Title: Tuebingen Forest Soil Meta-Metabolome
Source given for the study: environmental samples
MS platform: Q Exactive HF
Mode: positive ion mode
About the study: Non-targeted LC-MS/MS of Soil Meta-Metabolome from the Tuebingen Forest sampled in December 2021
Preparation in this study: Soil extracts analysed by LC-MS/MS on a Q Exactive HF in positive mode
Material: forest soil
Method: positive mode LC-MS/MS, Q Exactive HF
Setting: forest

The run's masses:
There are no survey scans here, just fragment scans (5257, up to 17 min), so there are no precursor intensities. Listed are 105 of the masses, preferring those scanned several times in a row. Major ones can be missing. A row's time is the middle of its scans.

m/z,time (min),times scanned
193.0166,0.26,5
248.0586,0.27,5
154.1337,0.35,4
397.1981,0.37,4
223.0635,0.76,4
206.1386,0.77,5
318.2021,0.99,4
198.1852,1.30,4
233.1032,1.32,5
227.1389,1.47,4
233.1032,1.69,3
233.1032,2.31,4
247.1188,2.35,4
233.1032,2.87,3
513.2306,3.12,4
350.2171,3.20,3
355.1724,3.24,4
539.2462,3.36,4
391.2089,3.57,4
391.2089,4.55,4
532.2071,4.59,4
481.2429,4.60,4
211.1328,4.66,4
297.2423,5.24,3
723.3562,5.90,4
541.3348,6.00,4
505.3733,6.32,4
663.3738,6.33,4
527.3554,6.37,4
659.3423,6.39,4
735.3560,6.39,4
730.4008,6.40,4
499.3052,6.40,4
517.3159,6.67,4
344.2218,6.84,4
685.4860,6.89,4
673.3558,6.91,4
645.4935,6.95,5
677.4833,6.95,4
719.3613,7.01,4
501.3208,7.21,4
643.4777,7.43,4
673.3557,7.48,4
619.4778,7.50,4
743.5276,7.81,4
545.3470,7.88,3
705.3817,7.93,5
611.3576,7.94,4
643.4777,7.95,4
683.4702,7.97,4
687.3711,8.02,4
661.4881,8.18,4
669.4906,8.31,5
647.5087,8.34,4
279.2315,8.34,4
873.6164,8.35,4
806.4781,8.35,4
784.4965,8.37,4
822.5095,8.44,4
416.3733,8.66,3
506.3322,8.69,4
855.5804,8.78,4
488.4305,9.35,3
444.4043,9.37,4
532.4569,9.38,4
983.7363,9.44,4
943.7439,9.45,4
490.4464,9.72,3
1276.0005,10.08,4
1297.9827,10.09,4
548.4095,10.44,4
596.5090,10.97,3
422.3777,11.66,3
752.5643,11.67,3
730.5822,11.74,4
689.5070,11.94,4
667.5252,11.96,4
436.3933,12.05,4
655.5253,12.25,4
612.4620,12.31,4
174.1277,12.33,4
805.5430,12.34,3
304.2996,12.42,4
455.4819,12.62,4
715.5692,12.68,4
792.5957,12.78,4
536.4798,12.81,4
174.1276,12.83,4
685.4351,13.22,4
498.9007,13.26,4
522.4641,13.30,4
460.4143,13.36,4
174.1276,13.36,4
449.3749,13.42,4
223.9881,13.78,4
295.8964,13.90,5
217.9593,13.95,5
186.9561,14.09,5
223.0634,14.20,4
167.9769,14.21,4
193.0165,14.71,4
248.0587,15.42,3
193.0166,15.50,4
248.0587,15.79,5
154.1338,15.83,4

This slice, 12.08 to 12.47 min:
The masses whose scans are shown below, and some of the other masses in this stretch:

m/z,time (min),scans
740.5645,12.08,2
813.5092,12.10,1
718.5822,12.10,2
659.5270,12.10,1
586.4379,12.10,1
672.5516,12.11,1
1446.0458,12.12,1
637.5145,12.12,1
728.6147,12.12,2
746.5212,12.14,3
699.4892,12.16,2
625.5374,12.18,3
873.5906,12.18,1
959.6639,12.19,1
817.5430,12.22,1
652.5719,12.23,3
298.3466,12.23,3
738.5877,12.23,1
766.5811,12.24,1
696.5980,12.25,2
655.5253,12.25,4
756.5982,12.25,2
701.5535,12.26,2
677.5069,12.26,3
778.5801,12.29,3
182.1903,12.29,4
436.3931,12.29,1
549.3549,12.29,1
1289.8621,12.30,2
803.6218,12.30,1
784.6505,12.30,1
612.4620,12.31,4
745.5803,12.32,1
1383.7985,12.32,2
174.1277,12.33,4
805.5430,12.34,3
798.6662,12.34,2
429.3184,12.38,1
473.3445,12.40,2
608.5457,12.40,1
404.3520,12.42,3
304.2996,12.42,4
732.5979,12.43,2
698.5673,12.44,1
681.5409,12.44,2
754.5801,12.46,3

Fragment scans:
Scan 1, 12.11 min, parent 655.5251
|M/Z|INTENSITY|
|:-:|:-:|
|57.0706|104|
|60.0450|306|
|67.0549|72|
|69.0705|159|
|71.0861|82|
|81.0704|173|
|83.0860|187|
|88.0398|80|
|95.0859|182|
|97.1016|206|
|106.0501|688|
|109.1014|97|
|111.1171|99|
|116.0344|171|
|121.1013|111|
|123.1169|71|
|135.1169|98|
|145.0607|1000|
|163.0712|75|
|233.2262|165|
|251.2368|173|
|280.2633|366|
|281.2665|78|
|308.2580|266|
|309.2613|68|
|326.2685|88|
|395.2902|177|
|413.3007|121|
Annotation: Likely formula C37H70N2O7 ([M+H]+, ion C37H71N2O7+).
Assigned peaks:
- 413.3007 = C22H41N2O5+
- 395.2902 = C22H39N2O4+
- 326.2685 = C19H36NO3+
- 308.2580 = C19H34NO2+
- 280.2633 = C18H34NO+
- 251.2368 = C17H31O+
- 233.2262 = C17H29+
- 163.0712 = C5H11N2O4+
- 145.0607 = C5H9N2O3+
- 116.0344 = C4H6NO3+
- 111.1171 = C8H15+
- 109.1014 = C8H13+
- 106.0501 = C3H8NO3+
- 97.1016 = C7H13+
- 95.0859 = C7H11+
- 88.0398 = C3H6NO2+
- 83.0860 = C6H11+
- 81.0704 = C6H9+
- 71.0861 = C5H11+
- 69.0705 = C5H9+
- 67.0549 = C5H7+
- 60.0450 = C2H6NO+
- 57.0706 = C4H9+

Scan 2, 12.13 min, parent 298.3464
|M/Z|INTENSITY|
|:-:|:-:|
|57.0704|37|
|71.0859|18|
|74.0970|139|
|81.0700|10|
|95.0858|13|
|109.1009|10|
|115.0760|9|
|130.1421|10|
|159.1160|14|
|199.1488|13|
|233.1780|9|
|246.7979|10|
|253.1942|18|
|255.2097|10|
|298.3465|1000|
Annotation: The ion is C20H44N+.
Assigned peaks:
- 298.3465 = C20H44N+ (precursor)
- 74.0970 = C4H12N+
- 71.0859 = C5H11+
- 57.0704 = C4H9+

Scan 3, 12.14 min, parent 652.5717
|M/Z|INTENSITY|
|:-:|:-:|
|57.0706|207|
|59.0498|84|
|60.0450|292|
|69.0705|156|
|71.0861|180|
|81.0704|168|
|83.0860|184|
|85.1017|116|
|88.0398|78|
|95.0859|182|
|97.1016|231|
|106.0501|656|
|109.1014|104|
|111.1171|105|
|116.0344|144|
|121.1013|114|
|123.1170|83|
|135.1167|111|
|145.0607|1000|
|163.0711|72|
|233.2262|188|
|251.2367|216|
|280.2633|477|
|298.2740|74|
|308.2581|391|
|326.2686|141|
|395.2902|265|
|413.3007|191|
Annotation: The ion is C36H78NO8+. This scan alone may not settle the call.
Assigned peaks:
- 326.2686 = C19H36NO3+
- 308.2581 = C19H34NO2+
- 298.2740 = C18H36NO2+
- 280.2633 = C18H34NO+
- 251.2367 = C17H31O+
- 233.2262 = C17H29+
- 111.1171 = C8H15+
- 109.1014 = C8H13+
- 97.1016 = C7H13+
- 95.0859 = C7H11+
- 85.1017 = C6H13+
- 83.0860 = C6H11+
- 81.0704 = C6H9+
- 71.0861 = C5H11+
- 69.0705 = C5H9+
- 59.0498 = C3H7O+
- 57.0706 = C4H9+

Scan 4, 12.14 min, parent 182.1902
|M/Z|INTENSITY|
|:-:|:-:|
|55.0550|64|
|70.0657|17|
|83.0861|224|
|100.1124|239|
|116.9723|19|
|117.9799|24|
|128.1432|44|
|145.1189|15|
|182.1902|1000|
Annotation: The ion is C12H24N+. Class: Organonitrogen compounds.
Assigned peaks:
- 182.1902 = C12H24N+ (precursor)
- 128.1432 = C8H18N+ (C4H6 lost)
- 100.1124 = C6H14N+ (C6H10 lost)
- 83.0861 = C6H11+ (C6H13N lost)
- 70.0657 = C4H8N+
- 55.0550 = C4H7+

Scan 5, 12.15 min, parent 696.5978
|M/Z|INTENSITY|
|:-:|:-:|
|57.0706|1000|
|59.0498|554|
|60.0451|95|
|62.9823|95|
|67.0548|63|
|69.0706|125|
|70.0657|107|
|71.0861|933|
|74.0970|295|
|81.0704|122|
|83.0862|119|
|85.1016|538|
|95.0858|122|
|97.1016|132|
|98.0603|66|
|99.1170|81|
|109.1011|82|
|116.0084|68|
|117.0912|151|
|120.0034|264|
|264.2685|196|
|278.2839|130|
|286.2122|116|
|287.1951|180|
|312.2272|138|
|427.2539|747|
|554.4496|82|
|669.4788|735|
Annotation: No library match. No confident formula. Small ions: 117.0912 C6H13O2+, 109.1011 C8H13+, 99.1170 C7H15+, 98.0603 C5H8NO+, 97.1016 C7H13+, 95.0858 C7H11+, 85.1016 C6H13+, 74.0970 C4H12N+, 70.0657 C4H8N+.

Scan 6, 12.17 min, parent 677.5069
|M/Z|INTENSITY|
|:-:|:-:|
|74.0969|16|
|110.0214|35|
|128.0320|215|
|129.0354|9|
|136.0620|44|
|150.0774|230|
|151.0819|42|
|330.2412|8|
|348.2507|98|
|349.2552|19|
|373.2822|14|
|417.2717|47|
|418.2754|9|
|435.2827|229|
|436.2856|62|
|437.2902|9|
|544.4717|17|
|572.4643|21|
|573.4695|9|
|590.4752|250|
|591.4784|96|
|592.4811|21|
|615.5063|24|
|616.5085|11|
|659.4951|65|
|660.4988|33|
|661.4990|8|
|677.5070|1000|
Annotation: Comes out with scan 1, and the two masses fit one molecule, C37H70N2O7, as [M+H]+ there and [M+Na]+ here. The ion is then C37H70N2NaO7+.
Assigned peaks:
- 677.5070 = C37H70N2NaO7+ (precursor)
- 615.5063 = C36H68N2NaO4+ (CH2O3 lost)
- 590.4752 = C34H65NNaO5+ (C3H5NO2 lost)
- 572.4643 = C34H63NNaO4+
- 435.2827 = C22H40N2NaO5+
- 417.2717 = C22H38N2NaO4+
- 373.2822 = C21H38N2NaO2+
- 348.2507 = C19H35NNaO3+
- 128.0320 = C3H7NNaO3+
- 110.0214 = C3H5NNaO2+
- 74.0969 = C4H12N+
Candidates for C37H70N2O7 [M+Na]+, with the chance of each:
- CC(C)CCCCCCCCCCCC(=O)OC(CCCCCCCCCCCC(C)C)CC(=O)NCC(=O)NC(CO)C(=O)O: 0.48
- NAGlySer 15:0/17:0, CCCCCCCCCCCCCCC(=O)OC(CCCCCCCC)CCCCCCCC(=O)NCC(=O)NC(CO)C(=O)O: 0.07
- CCCC(C)CCCCCCCCCC(CC(=O)NCC(=O)NC(CO)C(=O)O)OC(=O)CCCCCCCCCCCC(C)C: 0.05
- other: 0.40

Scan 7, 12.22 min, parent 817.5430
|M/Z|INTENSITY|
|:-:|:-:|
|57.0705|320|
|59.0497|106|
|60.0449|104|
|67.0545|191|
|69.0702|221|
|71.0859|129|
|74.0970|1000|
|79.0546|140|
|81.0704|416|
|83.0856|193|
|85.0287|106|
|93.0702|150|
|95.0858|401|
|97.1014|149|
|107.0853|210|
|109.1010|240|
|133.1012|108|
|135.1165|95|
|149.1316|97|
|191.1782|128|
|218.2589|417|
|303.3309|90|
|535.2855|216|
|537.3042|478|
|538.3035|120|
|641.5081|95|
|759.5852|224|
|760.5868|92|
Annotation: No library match. No confident formula. Small ions: 109.1010 C8H13+, 107.0853 C8H11+, 97.1014 C7H13+, 95.0858 C7H11+, 93.0702 C7H9+, 85.0287 C4H5O2+, 83.0856 C6H11+, 81.0704 C6H9+, 79.0546 C6H7+, 71.0859 C5H11+, 69.0702 C5H9+, 67.0545 C5H7+, 60.0449 C2H6NO+.

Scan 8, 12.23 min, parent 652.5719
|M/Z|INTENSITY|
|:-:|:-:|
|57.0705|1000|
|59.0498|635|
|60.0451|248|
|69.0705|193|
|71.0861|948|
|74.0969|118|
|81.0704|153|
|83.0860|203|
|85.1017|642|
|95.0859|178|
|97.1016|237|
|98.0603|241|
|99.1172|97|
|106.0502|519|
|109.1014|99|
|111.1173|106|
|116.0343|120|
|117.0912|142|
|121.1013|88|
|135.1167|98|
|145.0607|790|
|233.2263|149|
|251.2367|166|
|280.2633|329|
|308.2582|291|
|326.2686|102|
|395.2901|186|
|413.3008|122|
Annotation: The ion is C36H78NO8+.
Assigned peaks:
- 326.2686 = C19H36NO3+
- 308.2582 = C19H34NO2+
- 280.2633 = C18H34NO+
- 251.2367 = C17H31O+
- 233.2263 = C17H29+
- 117.0912 = C6H13O2+
- 111.1173 = C8H15+
- 109.1014 = C8H13+
- 99.1172 = C7H15+
- 97.1016 = C7H13+
- 95.0859 = C7H11+
- 85.1017 = C6H13+
- 83.0860 = C6H11+
- 81.0704 = C6H9+
- 71.0861 = C5H11+
- 69.0705 = C5H9+
- 59.0498 = C3H7O+
- 57.0705 = C4H9+

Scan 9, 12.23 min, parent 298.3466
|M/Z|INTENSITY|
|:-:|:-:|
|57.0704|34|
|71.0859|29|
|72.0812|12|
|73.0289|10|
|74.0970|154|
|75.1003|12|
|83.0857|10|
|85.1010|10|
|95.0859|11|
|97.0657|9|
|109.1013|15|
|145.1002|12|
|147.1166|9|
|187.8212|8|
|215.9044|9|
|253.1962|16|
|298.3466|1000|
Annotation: The ion is C20H44N+. Class: Organonitrogen compounds.
Assigned peaks:
- 298.3466 = C20H44N+ (precursor)
- 85.1010 = C6H13+
- 83.0857 = C6H11+
- 74.0970 = C4H12N+
- 72.0812 = C4H10N+
- 71.0859 = C5H11+
- 57.0704 = C4H9+

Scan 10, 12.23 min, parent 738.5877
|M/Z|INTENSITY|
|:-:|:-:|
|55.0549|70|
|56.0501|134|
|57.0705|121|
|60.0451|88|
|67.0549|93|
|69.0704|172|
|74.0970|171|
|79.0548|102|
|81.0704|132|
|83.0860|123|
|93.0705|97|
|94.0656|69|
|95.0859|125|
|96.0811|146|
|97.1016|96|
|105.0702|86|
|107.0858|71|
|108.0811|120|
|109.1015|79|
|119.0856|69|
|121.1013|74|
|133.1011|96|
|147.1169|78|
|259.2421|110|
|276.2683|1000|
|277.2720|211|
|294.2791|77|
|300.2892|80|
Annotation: Tentative composition C43H80NO8+.
Assigned peaks:
- 300.2892 = C18H38NO2+
- 294.2791 = C19H36NO+
- 276.2683 = C19H34N+
- 259.2421 = C19H31+
- 119.0856 = C9H11+
- 109.1015 = C8H13+
- 108.0811 = C7H10N+
- 107.0858 = C8H11+
- 105.0702 = C8H9+
- 97.1016 = C7H13+
- 96.0811 = C6H10N+
- 95.0859 = C7H11+
- 94.0656 = C6H8N+
- 93.0705 = C7H9+
- 83.0860 = C6H11+
- 81.0704 = C6H9+
- 79.0548 = C6H7+
- 74.0970 = C4H12N+
- 69.0704 = C5H9+
- 67.0549 = C5H7+
- 60.0451 = C2H6NO+
- 57.0705 = C4H9+
- 56.0501 = C3H6N+
- 55.0549 = C4H7+

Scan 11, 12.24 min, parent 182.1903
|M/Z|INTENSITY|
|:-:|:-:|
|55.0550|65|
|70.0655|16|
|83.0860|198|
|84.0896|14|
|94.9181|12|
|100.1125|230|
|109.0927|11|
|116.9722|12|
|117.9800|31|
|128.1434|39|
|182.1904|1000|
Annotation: The ion is C12H24N+. Class: Organonitrogen compounds.
Assigned peaks:
- 182.1904 = C12H24N+ (precursor)
- 128.1434 = C8H18N+ (C4H6 lost)
- 100.1125 = C6H14N+ (C6H10 lost)
- 83.0860 = C6H11+ (C6H13N lost)
- 70.0655 = C4H8N+
- 55.0550 = C4H7+

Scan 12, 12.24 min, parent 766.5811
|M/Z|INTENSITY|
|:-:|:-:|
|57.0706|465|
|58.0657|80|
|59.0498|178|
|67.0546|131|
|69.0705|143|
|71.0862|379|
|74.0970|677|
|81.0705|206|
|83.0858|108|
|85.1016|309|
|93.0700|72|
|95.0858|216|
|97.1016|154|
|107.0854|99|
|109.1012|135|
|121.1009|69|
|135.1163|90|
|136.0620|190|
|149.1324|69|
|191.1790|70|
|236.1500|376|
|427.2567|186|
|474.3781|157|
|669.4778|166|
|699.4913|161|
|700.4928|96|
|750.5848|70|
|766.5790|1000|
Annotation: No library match. No confident formula. Small ions: 149.1324 C11H17+, 136.0620 C5H6N5+, 109.1012 C8H13+, 107.0854 C8H11+, 97.1016 C7H13+, 95.0858 C7H11+, 93.0700 C7H9+, 85.1016 C6H13+, 83.0858 C6H11+, 67.0546 C5H7+.

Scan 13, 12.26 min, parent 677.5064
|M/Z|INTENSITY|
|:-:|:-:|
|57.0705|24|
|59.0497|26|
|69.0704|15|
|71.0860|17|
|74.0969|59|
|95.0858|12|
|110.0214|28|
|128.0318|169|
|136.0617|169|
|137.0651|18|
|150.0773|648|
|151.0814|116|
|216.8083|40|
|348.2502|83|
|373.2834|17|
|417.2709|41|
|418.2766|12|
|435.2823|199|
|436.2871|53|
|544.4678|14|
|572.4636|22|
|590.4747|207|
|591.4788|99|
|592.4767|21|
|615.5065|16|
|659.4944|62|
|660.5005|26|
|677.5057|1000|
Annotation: Elutes with scan 1, and the two masses fit one molecule, C37H70N2O7, as [M+H]+ there and [M+Na]+ here. So this ion is probably C37H70N2NaO7+.
Assigned peaks:
- 677.5057 = C37H70N2NaO7+ (precursor)
- 590.4747 = C34H65NNaO5+ (C3H5NO2 lost)
- 435.2823 = C22H40N2NaO5+
- 128.0318 = C3H7NNaO3+
- 110.0214 = C3H5NNaO2+
- 74.0969 = C4H12N+
- 59.0497 = C3H7O+
Candidates for C37H70N2O7 [M+Na]+, with the chance of each:
- CC(C)CCCCCCCCCCCC(=O)OC(CCCCCCCCCCCC(C)C)CC(=O)NCC(=O)NC(CO)C(=O)O: 0.43
- NAGlySer 15:0/17:0, CCCCCCCCCCCCCCC(=O)OC(CCCCCCCC)CCCCCCCC(=O)NCC(=O)NC(CO)C(=O)O: 0.06
- CCCC(C)CCCCCCCCCC(CC(=O)NCC(=O)NC(CO)C(=O)O)OC(=O)CCCCCCCCCCCC(C)C: 0.04
- other: 0.47

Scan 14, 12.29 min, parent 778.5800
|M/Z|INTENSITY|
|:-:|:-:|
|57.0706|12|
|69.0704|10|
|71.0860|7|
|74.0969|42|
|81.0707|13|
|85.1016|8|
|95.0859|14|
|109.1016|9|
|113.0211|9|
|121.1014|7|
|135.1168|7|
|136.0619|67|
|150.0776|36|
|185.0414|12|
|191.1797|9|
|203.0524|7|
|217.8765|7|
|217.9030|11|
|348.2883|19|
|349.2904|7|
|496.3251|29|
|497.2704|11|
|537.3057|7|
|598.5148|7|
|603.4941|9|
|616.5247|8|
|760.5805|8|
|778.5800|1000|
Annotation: The ion is C43H81NNaO9+. Class: Sphingolipids. Another ion of the same compound would help confirm this.
Assigned peaks:
- 778.5800 = C43H81NNaO9+ (precursor)
- 496.3251 = C25H47NNaO7+
- 348.2883 = C20H39NNaO2+
- 203.0524 = C6H12NaO6+
- 191.1797 = C14H23+
- 185.0414 = C6H10NaO5+
- 113.0211 = C3H6NaO3+
- 109.1016 = C8H13+
- 95.0859 = C7H11+
- 85.1016 = C6H13+
- 81.0707 = C6H9+
- 74.0969 = C4H12N+
- 71.0860 = C5H11+
- 69.0704 = C5H9+
- 57.0706 = C4H9+

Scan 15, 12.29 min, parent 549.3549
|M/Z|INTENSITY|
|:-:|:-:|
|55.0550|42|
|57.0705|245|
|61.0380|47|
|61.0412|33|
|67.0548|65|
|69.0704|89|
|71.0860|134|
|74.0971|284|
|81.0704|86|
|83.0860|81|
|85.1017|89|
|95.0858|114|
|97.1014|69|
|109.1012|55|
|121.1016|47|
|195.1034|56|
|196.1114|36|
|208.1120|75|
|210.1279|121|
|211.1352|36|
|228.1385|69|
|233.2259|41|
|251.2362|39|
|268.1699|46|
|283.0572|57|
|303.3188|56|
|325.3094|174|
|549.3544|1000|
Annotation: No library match. No confident formula. Small ions: 109.1012 C8H13+, 97.1014 C7H13+, 95.0858 C7H11+, 85.1017 C6H13+, 83.0860 C6H11+, 81.0704 C6H9+, 71.0860 C5H11+, 69.0704 C5H9+.

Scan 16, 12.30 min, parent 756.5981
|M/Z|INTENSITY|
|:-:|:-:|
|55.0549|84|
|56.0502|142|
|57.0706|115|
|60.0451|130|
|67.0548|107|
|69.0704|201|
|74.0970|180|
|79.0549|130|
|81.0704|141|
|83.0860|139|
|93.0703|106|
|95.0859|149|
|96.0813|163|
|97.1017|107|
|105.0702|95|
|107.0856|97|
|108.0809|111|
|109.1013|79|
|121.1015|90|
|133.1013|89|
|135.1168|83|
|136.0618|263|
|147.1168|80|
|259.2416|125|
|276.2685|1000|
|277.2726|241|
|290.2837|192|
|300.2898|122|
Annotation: Likely the lipid HexCer 37:2;O3 (C43H81NO9, [M+H]+).
Assigned peaks:
- 300.2898 = C18H38NO2+
- 290.2837 = C20H36N+
- 276.2685 = C19H34N+
- 259.2416 = C19H31+
- 109.1013 = C8H13+
- 108.0809 = C7H10N+
- 107.0856 = C8H11+
- 105.0702 = C8H9+
- 97.1017 = C7H13+
- 96.0813 = C6H10N+
- 95.0859 = C7H11+
- 93.0703 = C7H9+
- 83.0860 = C6H11+
- 81.0704 = C6H9+
- 79.0549 = C6H7+
- 74.0970 = C4H12N+
- 69.0704 = C5H9+
- 67.0548 = C5H7+
- 60.0451 = C2H6NO+
- 57.0706 = C4H9+
- 56.0502 = C3H6N+
- 55.0549 = C4H7+

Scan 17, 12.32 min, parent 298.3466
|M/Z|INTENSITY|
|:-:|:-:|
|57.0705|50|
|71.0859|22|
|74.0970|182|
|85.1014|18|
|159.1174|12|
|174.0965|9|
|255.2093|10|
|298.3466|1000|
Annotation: The ion is C20H44N+. Class: Organonitrogen compounds.
Assigned peaks:
- 298.3466 = C20H44N+ (precursor)
- 85.1014 = C6H13+
- 74.0970 = C4H12N+
- 71.0859 = C5H11+
- 57.0705 = C4H9+

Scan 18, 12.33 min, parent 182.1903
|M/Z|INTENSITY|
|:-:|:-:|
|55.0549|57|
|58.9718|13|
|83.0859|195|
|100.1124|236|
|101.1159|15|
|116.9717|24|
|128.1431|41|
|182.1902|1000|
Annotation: The ion is C12H24N+.
Assigned peaks:
- 182.1902 = C12H24N+ (precursor)
- 128.1431 = C8H18N+ (C4H6 lost)
- 100.1124 = C6H14N+ (C6H10 lost)
- 83.0859 = C6H11+ (C6H13N lost)
- 55.0549 = C4H7+

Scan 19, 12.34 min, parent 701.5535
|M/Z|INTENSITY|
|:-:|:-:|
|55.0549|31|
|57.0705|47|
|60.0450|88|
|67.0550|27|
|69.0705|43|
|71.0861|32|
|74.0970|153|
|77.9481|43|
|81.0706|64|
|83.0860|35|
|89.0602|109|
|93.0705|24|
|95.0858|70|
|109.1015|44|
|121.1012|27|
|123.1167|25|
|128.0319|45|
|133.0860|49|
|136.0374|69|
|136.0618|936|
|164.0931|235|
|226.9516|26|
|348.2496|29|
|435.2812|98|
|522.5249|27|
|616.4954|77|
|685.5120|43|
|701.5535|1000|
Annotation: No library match. No confident formula. Small ions: 164.0931 C7H10N5+, 136.0618 C5H6N5+, 95.0858 C7H11+, 89.0602 C4H9O2+.

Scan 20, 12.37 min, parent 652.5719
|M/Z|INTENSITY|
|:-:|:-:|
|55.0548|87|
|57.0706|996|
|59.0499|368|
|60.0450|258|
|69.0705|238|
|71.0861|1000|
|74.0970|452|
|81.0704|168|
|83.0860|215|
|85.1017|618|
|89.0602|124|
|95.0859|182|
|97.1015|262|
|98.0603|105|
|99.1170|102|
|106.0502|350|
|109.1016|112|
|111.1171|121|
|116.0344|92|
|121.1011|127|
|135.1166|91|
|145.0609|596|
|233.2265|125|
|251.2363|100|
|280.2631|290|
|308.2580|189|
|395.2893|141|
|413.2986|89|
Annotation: The ion is C36H78NO8+.
Assigned peaks:
- 308.2580 = C19H34NO2+
- 280.2631 = C18H34NO+
- 251.2363 = C17H31O+
- 233.2265 = C17H29+
- 111.1171 = C8H15+
- 109.1016 = C8H13+
- 99.1170 = C7H15+
- 97.1015 = C7H13+
- 95.0859 = C7H11+
- 85.1017 = C6H13+
- 83.0860 = C6H11+
- 81.0704 = C6H9+
- 71.0861 = C5H11+
- 69.0705 = C5H9+
- 59.0499 = C3H7O+
- 57.0706 = C4H9+
- 55.0548 = C4H7+

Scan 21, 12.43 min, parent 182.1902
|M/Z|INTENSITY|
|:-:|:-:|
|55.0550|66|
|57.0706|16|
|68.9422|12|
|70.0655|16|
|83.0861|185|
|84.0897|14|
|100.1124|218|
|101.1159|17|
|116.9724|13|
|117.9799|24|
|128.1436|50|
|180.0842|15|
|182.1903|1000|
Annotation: The ion is C12H24N+. Class: Organonitrogen compounds.
Assigned peaks:
- 182.1903 = C12H24N+ (precursor)
- 128.1436 = C8H18N+ (C4H6 lost)
- 100.1124 = C6H14N+ (C6H10 lost)
- 83.0861 = C6H11+ (C6H13N lost)
- 70.0655 = C4H8N+
- 57.0706 = C4H9+
- 55.0550 = C4H7+

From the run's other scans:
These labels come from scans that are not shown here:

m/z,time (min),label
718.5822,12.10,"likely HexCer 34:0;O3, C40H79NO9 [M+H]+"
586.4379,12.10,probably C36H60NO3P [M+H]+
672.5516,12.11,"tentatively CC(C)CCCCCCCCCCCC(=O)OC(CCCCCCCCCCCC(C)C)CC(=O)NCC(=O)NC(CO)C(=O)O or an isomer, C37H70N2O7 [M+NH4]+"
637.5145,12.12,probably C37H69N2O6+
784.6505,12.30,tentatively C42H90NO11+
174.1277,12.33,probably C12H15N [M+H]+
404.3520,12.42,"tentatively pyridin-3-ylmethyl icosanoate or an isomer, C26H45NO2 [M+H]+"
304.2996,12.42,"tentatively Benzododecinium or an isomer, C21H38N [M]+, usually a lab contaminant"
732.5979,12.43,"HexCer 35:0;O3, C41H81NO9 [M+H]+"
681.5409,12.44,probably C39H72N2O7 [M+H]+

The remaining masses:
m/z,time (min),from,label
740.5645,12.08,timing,probably [M+Na]+ of the molecule that gives 718.5822 (likely HexCer 34:0;O3)
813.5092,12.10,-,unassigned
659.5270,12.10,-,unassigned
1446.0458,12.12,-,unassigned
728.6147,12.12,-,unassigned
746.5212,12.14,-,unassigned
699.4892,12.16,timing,probably [M+2Na-H]+ of the molecule that gives 672.5516 (C37H70N2O7)
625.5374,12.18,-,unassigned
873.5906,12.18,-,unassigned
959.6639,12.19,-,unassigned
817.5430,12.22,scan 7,unassigned
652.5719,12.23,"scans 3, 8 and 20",probably C36H78NO8+
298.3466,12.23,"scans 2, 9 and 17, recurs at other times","C20H44N+ (perhaps background, or a peak's tail)"
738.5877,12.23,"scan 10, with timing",probably [M+H-H2O]+ of the molecule that gives 756.5982 (likely HexCer 37:2;O3)
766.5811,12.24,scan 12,unassigned
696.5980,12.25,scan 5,unassigned
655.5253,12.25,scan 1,probably C37H70N2O7 [M+H]+
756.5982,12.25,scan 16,"likely HexCer 37:2;O3, C43H81NO9 [M+H]+"
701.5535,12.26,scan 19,unassigned
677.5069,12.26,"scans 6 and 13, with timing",probably [M+Na]+ of the molecule that gives 655.5253 (C37H70N2O7)
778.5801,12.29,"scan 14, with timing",probably [M+Na]+ of the molecule that gives 756.5982 (likely HexCer 37:2;O3)
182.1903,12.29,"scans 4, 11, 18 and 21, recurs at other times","C12H24N+ (perhaps background, or a peak's tail)"
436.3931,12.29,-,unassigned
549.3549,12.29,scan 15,unassigned
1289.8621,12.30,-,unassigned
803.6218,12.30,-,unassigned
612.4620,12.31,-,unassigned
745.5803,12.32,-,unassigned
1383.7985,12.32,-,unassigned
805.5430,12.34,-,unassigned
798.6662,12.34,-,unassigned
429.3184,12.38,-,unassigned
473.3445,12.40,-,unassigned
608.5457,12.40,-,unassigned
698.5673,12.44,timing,probably [M+NH4]+ of the molecule that gives 681.5409 (C39H72N2O7)
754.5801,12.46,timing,probably [M+Na]+ of the molecule that gives 732.5979 (HexCer 35:0;O3)

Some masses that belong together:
- At 12.10 min, 2 masses probably come from one molecule, likely HexCer 34:0;O3 (C40H79NO9): 718.5822 [M+H]+ and 740.5645 [M+Na]+.
- At 12.11 min, 2 masses probably come from one molecule, tentatively CC(C)CCCCCCCCCCCC(=O)OC(CCCCCCCCCCCC(C)C)CC(=O)NCC(=O)NC(CO)C(=O)O or an isomer (C37H70N2O7): 672.5516 [M+NH4]+ and 699.4892 [M+2Na-H]+.
- At 12.25 min, 2 masses probably come from one molecule, C37H70N2O7: 655.5253 [M+H]+ and 677.5069 [M+Na]+.
- At 12.25 min, 3 masses probably come from one molecule, likely HexCer 37:2;O3 (C43H81NO9): 756.5982 [M+H]+, 778.5801 [M+Na]+ and 738.5877 [M+H-H2O]+.
- At 12.43 min, 2 masses probably come from one molecule, HexCer 35:0;O3 (C41H81NO9): 732.5979 [M+H]+ and 754.5801 [M+Na]+.
- At 12.44 min, 2 masses probably come from one molecule, C39H72N2O7: 681.5409 [M+H]+ and 698.5673 [M+NH4]+.